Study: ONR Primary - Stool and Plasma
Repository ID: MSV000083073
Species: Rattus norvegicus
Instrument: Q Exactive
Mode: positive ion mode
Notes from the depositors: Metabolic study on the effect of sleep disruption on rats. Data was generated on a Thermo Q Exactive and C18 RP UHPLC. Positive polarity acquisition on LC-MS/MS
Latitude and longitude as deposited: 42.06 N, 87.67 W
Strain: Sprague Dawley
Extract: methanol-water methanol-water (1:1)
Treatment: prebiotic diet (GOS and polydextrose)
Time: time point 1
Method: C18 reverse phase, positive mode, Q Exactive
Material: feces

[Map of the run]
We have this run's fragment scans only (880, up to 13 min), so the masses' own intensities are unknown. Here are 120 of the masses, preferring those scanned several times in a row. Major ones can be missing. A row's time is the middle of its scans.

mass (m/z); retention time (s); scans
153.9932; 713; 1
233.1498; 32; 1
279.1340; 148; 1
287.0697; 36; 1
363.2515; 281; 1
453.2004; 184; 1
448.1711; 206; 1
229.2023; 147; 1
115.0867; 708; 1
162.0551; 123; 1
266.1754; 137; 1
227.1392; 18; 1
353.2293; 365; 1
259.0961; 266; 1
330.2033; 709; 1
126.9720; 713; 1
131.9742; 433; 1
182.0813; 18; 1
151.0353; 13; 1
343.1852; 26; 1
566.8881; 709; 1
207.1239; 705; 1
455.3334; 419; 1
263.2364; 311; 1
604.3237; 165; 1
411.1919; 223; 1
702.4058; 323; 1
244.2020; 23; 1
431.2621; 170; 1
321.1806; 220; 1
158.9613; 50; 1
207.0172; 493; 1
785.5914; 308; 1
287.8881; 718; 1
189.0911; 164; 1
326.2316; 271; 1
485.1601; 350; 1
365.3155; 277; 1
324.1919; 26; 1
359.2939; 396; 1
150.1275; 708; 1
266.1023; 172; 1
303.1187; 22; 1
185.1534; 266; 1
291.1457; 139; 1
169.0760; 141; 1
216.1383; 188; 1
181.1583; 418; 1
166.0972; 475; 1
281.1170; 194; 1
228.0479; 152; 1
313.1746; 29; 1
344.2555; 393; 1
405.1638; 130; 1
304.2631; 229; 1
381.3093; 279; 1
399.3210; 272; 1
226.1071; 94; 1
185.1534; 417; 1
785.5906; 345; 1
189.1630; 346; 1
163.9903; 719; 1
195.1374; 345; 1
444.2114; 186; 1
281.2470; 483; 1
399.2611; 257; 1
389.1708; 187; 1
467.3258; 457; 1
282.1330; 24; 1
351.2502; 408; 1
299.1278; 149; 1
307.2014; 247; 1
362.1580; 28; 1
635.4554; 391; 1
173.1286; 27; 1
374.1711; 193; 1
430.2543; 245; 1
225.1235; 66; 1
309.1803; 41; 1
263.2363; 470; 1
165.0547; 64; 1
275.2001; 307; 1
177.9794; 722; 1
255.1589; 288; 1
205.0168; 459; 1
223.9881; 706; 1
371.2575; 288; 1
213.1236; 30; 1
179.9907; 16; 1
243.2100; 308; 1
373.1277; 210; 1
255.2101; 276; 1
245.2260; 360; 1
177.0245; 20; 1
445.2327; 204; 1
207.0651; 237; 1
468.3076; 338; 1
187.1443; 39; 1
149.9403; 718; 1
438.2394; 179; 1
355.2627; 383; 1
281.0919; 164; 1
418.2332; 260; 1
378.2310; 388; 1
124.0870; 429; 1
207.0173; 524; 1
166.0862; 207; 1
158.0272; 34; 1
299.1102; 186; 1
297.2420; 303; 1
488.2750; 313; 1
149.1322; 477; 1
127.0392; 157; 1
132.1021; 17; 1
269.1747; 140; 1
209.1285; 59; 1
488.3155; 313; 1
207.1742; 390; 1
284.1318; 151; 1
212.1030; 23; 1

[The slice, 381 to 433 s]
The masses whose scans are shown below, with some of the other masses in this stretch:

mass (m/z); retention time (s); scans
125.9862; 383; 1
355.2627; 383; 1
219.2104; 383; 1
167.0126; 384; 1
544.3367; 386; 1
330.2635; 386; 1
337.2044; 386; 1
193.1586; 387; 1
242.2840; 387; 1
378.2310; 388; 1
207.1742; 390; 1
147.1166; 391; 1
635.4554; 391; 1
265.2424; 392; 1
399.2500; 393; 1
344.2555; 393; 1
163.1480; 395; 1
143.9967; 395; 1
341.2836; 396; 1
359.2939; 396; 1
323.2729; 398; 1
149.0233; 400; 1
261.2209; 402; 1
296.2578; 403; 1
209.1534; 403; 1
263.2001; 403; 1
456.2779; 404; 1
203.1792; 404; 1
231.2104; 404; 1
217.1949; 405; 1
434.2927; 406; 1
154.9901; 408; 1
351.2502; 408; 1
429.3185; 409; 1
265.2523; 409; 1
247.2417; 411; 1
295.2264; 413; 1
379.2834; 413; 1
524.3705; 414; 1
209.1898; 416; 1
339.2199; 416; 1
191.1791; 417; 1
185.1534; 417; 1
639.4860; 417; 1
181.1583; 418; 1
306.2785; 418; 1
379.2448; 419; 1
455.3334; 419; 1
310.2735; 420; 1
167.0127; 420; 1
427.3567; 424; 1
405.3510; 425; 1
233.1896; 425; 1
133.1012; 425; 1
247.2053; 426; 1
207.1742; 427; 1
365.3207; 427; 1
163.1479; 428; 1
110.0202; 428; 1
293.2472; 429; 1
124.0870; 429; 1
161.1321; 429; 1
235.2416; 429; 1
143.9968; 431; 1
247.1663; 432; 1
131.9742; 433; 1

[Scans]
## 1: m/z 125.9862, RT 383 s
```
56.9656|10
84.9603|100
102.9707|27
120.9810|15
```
Probably not a sample metabolite as such: calcium adduct ion, CaC3H4NO2+.

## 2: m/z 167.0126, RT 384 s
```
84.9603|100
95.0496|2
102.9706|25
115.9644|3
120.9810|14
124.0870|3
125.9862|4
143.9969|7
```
Reads as inorganic or metal-containing ion.

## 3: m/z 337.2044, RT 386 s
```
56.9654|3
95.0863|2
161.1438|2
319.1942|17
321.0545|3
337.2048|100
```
Mass differences fit H2O to 319.1942. Low-mass fragments fit 95.0863 C7H11+. Candidate ion formulas, none certain: C19H30ClN2O+ 0.13.

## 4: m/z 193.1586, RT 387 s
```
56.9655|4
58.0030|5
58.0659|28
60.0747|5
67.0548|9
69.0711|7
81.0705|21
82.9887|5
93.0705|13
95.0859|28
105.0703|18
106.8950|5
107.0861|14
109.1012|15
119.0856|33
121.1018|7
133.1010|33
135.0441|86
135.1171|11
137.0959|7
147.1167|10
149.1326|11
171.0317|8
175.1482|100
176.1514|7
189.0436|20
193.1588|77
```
Ion C13H21O+, likely [M+H]+ of C13H20O; structure open.
Fragment ions:
  67.0548 C5H7+
  81.0705 C6H9+
  93.0705 C7H9+
  95.0859 C7H11+ loss of C6H10O
  105.0703 C8H9+ loss of C5H12O
  107.0861 C8H11+ loss of C5H10O
  109.1012 C8H13+ loss of C5H8O
  119.0856 C9H11+ loss of C4H10O
  121.1018 C9H13+ loss of C4H8O
  133.1010 C10H13+ loss of C3H8O
  135.1171 C10H15+ loss of C3H6O
  137.0959 C9H13O+ loss of C4H8
  147.1167 C11H15+ loss of C2H6O
  149.1326 C11H17+ loss of C2H4O
  175.1482 C13H19+ loss of H2O
  193.1588 C13H21O+ (precursor)

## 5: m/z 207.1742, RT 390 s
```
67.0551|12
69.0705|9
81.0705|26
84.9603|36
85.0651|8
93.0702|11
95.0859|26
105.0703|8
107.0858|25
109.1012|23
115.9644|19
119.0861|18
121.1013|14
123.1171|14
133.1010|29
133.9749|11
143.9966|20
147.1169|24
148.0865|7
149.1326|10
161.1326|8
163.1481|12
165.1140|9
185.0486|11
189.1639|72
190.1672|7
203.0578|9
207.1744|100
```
Ion C14H23O+, likely [M+H]+ of C14H22O; structure open.
Fragment ions:
  67.0551 C5H7+
  69.0705 C5H9+
  81.0705 C6H9+
  85.0651 C5H9O+
  93.0702 C7H9+
  95.0859 C7H11+
  105.0703 C8H9+
  107.0858 C8H11+
  109.1012 C8H13+ loss of C6H10O
  119.0861 C9H11+ loss of C5H12O
  121.1013 C9H13+ loss of C5H10O
  123.1171 C9H15+ loss of C5H8O
  133.1010 C10H13+ loss of C4H10O
  147.1169 C11H15+ loss of C3H8O
  149.1326 C11H17+ loss of C3H6O
  161.1326 C12H17+ loss of C2H6O
  163.1481 C12H19+ loss of C2H4O
  189.1639 C14H21+ loss of H2O
  207.1744 C14H23O+ (precursor)

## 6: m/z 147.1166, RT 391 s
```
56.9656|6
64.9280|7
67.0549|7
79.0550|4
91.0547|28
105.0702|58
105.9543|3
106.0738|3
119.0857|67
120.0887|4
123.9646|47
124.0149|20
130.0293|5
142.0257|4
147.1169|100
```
Best ion formula, uncertain: C11H15+. A better scan would help confirm this.
Fragment ions:
  67.0549 C5H7+ loss of C6H8
  79.0550 C6H7+ loss of C5H8
  91.0547 C7H7+ loss of C4H8
  105.0702 C8H9+ loss of C3H6
  119.0857 C9H11+ loss of C2H4
  147.1169 C11H15+ (precursor)

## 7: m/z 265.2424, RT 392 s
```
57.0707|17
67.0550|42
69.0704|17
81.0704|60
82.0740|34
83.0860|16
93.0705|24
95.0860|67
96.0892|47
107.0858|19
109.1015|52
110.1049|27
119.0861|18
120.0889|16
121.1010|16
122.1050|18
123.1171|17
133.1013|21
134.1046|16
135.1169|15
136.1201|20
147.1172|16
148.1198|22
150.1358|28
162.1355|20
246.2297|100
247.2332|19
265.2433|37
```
Low-mass fragments fit 57.0707 C4H9+.

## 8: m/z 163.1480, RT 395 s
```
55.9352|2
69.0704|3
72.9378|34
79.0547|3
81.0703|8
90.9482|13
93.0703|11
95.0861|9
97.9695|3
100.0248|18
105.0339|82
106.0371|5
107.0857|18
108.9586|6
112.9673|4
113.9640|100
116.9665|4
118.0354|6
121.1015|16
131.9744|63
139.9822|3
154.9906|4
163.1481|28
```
Best ion formula, uncertain: C12H19+. Some main peaks are unassigned, so the spectrum may be mixed.

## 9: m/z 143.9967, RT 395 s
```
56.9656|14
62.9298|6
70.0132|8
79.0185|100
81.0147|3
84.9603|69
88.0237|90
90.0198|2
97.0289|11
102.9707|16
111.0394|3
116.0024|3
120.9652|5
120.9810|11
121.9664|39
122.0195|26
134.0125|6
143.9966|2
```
Low-mass fragments fit 97.0289 C5H5O2+, 79.0185 C5H3O+.

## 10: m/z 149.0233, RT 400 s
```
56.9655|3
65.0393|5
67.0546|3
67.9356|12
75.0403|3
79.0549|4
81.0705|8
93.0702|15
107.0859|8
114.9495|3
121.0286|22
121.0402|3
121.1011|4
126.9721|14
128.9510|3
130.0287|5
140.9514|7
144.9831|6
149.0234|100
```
Best ion formula, uncertain: C8H5O3+.

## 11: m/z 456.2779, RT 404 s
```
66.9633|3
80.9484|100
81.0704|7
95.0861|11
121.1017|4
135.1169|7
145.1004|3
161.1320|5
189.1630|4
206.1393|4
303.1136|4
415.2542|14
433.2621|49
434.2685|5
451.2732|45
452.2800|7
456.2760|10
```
Low-mass fragments fit 135.1169 C10H15+, 95.0861 C7H11+, 81.0704 C6H9+.

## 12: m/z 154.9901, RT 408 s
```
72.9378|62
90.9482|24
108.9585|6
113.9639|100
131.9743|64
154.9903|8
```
Reads as inorganic or metal-containing ion.

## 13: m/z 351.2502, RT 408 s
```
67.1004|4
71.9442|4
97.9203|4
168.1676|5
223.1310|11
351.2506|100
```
Best ion formula, uncertain: C19H36NaO4+.

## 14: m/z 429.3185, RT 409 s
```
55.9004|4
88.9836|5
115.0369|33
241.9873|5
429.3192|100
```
Best ion formula, uncertain: C22H46NaO6+.
Fragment ions:
  115.0369 C3H8NaO3+
  429.3192 C22H46NaO6+ (precursor)

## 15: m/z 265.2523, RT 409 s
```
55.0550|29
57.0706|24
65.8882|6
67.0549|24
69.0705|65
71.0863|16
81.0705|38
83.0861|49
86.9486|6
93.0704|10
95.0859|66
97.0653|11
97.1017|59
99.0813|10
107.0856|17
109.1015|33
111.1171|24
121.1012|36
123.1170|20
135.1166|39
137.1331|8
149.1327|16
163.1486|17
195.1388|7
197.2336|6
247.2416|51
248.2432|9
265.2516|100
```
FA 18:1, C18H34O2, [M+H-H2O]+ (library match). (fatty acid).
Fragment ions:
  55.0550 C4H7+
  57.0706 C4H9+
  67.0549 C5H7+
  69.0705 C5H9+
  71.0863 C5H11+
  81.0705 C6H9+
  83.0861 C6H11+
  93.0704 C7H9+
  95.0859 C7H11+
  97.0653 C6H9O+
  97.1017 C7H13+
  99.0813 C6H11O+
  107.0856 C8H11+
  109.1015 C8H13+
  111.1171 C8H15+
  121.1012 C9H13+
  123.1170 C9H15+
  135.1166 C10H15+
  137.1331 C10H17+
  149.1327 C11H17+
  163.1486 C12H19+
  247.2416 C18H31+ loss of H2O
  265.2516 C18H33O+ (precursor)

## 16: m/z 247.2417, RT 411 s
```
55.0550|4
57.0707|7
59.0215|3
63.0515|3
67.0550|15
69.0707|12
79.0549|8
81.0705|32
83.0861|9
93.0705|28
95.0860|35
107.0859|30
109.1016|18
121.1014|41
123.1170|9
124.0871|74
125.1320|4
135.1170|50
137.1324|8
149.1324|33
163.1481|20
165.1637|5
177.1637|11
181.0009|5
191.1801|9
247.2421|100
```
Appears at about the same time as scan 15, and the two masses fit one molecule, C18H34O2, as [M+H-H2O]+ there and [M+H-2H2O]+ here. That would make the ion C18H31+.
Fragment ions:
  55.0550 C4H7+
  57.0707 C4H9+
  67.0550 C5H7+
  69.0707 C5H9+
  79.0549 C6H7+
  81.0705 C6H9+
  83.0861 C6H11+
  93.0705 C7H9+
  95.0860 C7H11+
  107.0859 C8H11+
  109.1016 C8H13+
  121.1014 C9H13+
  123.1170 C9H15+
  125.1320 C9H17+
  135.1170 C10H15+
  137.1324 C10H17+
  149.1324 C11H17+ loss of C7H14
  163.1481 C12H19+ loss of C6H12
  165.1637 C12H21+ loss of C6H10
  177.1637 C13H21+ loss of C5H10
  191.1801 C14H23+ loss of C4H8
  247.2421 C18H31+ (precursor)

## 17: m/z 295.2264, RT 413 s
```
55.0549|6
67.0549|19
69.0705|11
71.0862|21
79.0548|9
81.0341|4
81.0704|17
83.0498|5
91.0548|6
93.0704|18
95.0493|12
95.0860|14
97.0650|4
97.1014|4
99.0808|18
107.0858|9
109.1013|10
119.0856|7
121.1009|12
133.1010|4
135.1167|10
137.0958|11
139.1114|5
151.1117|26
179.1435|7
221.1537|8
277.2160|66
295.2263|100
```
Ion C18H31O3+, likely [M+H]+ of C18H30O3; structure open. Class: Fatty Acyls.
Fragment ions:
  55.0549 C4H7+
  67.0549 C5H7+
  69.0705 C5H9+
  71.0862 C5H11+
  79.0548 C6H7+
  81.0341 C5H5O+
  81.0704 C6H9+
  83.0498 C5H7O+
  91.0548 C7H7+
  93.0704 C7H9+
  95.0493 C6H7O+
  95.0860 C7H11+
  97.0650 C6H9O+
  97.1014 C7H13+
  99.0808 C6H11O+
  107.0858 C8H11+
  109.1013 C8H13+
  119.0856 C9H11+
  121.1009 C9H13+
  133.1010 C10H13+
  135.1167 C10H15+
  137.0958 C9H13O+
  139.1114 C9H15O+
  151.1117 C10H15O+
  179.1435 C12H19O+
  221.1537 C14H21O2+ loss of C4H10O
  277.2160 C18H29O2+ loss of H2O
  295.2263 C18H31O3+ (precursor)

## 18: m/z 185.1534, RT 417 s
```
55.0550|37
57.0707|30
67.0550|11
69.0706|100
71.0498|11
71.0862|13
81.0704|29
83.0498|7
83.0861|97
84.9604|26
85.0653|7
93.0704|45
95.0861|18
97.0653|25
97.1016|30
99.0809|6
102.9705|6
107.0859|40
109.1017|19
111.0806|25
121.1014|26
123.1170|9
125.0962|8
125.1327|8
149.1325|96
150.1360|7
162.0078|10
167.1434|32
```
[M+H]+ of C11H20O2; probably delta-Undecalactone, CCCCCCC1CCCC(=O)O1 or a near isomer.
Fragment ions:
  55.0550 C4H7+
  57.0707 C4H9+
  67.0550 C5H7+
  69.0706 C5H9+
  71.0498 C4H7O+
  71.0862 C5H11+
  81.0704 C6H9+
  83.0498 C5H7O+
  83.0861 C6H11+
  85.0653 C5H9O+
  93.0704 C7H9+
  95.0861 C7H11+ loss of C4H10O2
  97.0653 C6H9O+ loss of C5H12O
  97.1016 C7H13+ loss of C4H8O2
  99.0809 C6H11O+ loss of C5H10O
  107.0859 C8H11+
  109.1017 C8H13+ loss of C3H8O2
  111.0806 C7H11O+ loss of C4H10O
  121.1014 C9H13+
  123.1170 C9H15+ loss of C2H6O2
  125.0962 C8H13O+ loss of C3H8O
  125.1327 C9H17+ loss of C2H4O2
  149.1325 C11H17+ loss of 2 H2O
  167.1434 C11H19O+ loss of H2O
Structure candidates, most likely first:
  delta-Undecalactone, CCCCCCC1CCCC(=O)O1 as [M+H]+ 31%
  11-hydroxyundecanoic acid, O=C(O)CCCCCCCCCCO as [M+H-H2O]+ 6%
  CCCCCCC1(C)CCC(=O)O1 as [M+H]+ 4%
  other 59%

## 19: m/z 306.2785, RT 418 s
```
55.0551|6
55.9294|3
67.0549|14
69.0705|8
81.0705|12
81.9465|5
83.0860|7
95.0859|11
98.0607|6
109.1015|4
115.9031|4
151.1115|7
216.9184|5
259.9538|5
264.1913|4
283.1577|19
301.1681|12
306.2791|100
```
Composition C20H36NO+; not identified further. A better scan would help confirm this.
Fragment ions:
  55.0551 C4H7+
  67.0549 C5H7+
  69.0705 C5H9+
  81.0705 C6H9+
  83.0860 C6H11+
  95.0859 C7H11+
  98.0607 C5H8NO+
  109.1015 C8H13+
  151.1115 C10H15O+
  306.2791 C20H36NO+ (precursor)

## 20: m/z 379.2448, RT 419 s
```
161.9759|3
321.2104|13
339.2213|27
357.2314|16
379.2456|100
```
Composition C20H36NaO5+; not identified further. Another ion of the same compound would help confirm this.

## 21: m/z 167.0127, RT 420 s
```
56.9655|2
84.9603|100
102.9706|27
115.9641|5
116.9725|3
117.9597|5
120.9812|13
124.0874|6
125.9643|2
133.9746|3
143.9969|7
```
Reads as inorganic or metal-containing ion.

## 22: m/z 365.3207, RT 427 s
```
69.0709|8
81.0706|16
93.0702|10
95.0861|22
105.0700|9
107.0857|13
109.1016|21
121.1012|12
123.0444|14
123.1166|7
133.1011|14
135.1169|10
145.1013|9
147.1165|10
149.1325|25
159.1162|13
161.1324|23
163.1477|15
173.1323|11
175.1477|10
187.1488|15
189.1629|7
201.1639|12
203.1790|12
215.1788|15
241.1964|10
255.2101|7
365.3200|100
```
Best ion formula, uncertain: C27H41+.
Fragment ions:
  69.0709 C5H9+
  81.0706 C6H9+
  93.0702 C7H9+
  95.0861 C7H11+
  105.0700 C8H9+
  107.0857 C8H11+
  109.1016 C8H13+
  121.1012 C9H13+
  123.1166 C9H15+
  133.1011 C10H13+
  135.1169 C10H15+
  145.1013 C11H13+
  147.1165 C11H15+
  149.1325 C11H17+
  159.1162 C12H15+
  161.1324 C12H17+
  163.1477 C12H19+
  173.1323 C13H17+
  175.1477 C13H19+
  187.1488 C14H19+
  201.1639 C15H21+
  203.1790 C15H23+
  215.1788 C16H23+
  241.1964 C18H25+
  255.2101 C19H27+
  365.3200 C27H41+ (precursor)

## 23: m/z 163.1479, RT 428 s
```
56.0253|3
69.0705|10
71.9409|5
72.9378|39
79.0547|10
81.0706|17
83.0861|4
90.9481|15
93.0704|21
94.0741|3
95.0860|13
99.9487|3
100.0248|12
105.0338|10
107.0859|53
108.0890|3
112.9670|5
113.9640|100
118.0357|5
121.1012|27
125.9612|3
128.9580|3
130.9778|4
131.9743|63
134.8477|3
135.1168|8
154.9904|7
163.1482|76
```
Composition C12H19+; not identified further. A better scan would help confirm this.

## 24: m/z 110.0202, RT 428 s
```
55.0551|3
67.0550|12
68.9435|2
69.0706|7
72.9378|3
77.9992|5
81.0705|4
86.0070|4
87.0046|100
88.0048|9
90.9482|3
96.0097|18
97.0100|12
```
Unknown.

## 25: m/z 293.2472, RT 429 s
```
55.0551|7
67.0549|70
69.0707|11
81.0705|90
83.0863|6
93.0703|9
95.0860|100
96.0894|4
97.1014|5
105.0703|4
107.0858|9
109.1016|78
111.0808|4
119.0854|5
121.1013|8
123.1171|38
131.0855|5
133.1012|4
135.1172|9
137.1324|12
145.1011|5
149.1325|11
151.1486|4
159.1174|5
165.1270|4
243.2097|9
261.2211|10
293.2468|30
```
A weak lead: FA 18:3 methyl ester, C19H32O2, [M+H]+.
Fragment ions:
  55.0551 C4H7+
  67.0549 C5H7+
  69.0707 C5H9+
  81.0705 C6H9+
  83.0863 C6H11+
  93.0703 C7H9+
  95.0860 C7H11+
  97.1014 C7H13+
  105.0703 C8H9+
  107.0858 C8H11+
  109.1016 C8H13+
  111.0808 C7H11O+
  119.0854 C9H11+
  121.1013 C9H13+
  123.1171 C9H15+
  131.0855 C10H11+
  133.1012 C10H13+
  135.1172 C10H15+
  137.1324 C10H17+
  145.1011 C11H13+
  149.1325 C11H17+
  151.1486 C11H19+
  159.1174 C12H15+
  165.1270 C11H17O+
  261.2211 C18H29O+ loss of CH4O
  293.2468 C19H33O2+ (precursor)

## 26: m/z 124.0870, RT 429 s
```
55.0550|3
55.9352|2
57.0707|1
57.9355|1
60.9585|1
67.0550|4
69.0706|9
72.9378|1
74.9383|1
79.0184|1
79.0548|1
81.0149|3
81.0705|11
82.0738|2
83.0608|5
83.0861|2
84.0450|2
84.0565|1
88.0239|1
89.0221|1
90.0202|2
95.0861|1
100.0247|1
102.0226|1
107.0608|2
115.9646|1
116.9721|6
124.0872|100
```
Best ion formula, uncertain: C6H10N3+.

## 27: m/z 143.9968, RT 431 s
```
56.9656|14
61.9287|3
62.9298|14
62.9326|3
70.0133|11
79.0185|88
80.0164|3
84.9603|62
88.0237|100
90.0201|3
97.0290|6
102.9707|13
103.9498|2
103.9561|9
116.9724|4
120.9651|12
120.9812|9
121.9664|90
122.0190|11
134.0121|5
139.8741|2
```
Low-mass fragments fit 97.0290 C5H5O2+, 79.0185 C5H3O+.

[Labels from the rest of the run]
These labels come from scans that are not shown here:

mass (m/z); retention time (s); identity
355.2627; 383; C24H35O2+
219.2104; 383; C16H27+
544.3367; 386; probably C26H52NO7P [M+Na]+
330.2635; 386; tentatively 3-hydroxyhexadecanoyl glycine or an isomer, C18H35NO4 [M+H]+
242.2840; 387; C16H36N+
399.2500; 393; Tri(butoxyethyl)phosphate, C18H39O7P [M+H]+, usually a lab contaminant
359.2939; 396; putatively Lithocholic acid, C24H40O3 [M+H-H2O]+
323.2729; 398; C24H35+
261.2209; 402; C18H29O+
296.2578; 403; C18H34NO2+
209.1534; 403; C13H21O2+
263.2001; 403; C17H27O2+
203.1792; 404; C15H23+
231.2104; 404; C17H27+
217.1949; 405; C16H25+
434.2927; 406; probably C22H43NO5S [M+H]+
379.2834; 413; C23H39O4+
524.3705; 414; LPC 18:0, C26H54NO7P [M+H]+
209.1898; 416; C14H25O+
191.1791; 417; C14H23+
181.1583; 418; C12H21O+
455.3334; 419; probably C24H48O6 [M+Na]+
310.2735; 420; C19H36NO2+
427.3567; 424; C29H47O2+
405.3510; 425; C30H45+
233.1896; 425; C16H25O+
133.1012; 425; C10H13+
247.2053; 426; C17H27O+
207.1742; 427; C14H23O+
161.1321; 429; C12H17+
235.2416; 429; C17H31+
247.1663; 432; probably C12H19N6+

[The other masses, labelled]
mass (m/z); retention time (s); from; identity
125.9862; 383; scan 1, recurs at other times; probably a calcium adduct ion (perhaps background, or a peak's tail)
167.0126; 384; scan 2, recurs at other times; probably an inorganic or metal-containing ion (perhaps background, or a peak's tail)
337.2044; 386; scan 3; no label
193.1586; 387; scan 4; probably C13H20O [M+H]+
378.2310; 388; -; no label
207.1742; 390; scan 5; probably C14H22O [M+H]+
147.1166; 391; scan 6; tentatively C11H15+
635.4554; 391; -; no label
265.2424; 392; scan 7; no label
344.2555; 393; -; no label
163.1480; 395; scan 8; tentatively C12H19+ (the spectrum may be mixed)
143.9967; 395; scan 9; no label
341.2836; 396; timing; probably [M+H-2H2O]+ of the molecule that gives 359.2939 (putatively Lithocholic acid)
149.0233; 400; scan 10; tentatively C8H5O3+
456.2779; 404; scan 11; no label
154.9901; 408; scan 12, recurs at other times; probably an inorganic or metal-containing ion (perhaps background, or a peak's tail)
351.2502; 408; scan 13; tentatively C19H36NaO4+
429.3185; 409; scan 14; tentatively C22H46NaO6+
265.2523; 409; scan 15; putatively FA 18:1, C18H34O2 [M+H-H2O]+
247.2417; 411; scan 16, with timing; probably [M+H-2H2O]+ of the molecule that gives 265.2523 (putatively FA 18:1)
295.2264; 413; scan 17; probably C18H30O3 [M+H]+
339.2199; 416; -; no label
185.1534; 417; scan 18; likely delta-Undecalactone or an isomer, C11H20O2 [M+H]+
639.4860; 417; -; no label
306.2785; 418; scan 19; probably C20H36NO+
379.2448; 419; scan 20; probably C20H36NaO5+
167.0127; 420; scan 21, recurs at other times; probably an inorganic or metal-containing ion (perhaps background, or a peak's tail)
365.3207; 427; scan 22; tentatively C27H41+
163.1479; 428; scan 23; probably C12H19+
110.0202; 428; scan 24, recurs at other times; no label (perhaps background, or a peak's tail)
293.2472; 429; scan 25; tentatively FA 18:3 methyl ester, C19H32O2 [M+H]+
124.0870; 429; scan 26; tentatively C6H10N3+
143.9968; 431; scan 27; no label
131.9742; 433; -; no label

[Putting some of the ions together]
- At 396 s, 2 masses probably come from one molecule, putatively Lithocholic acid (C24H40O3): 359.2939 [M+H-H2O]+ and 341.2836 [M+H-2H2O]+.
- At 409 s, 2 masses probably come from one molecule, putatively FA 18:1 (C18H34O2): 265.2523 [M+H-H2O]+ and 247.2417 [M+H-2H2O]+.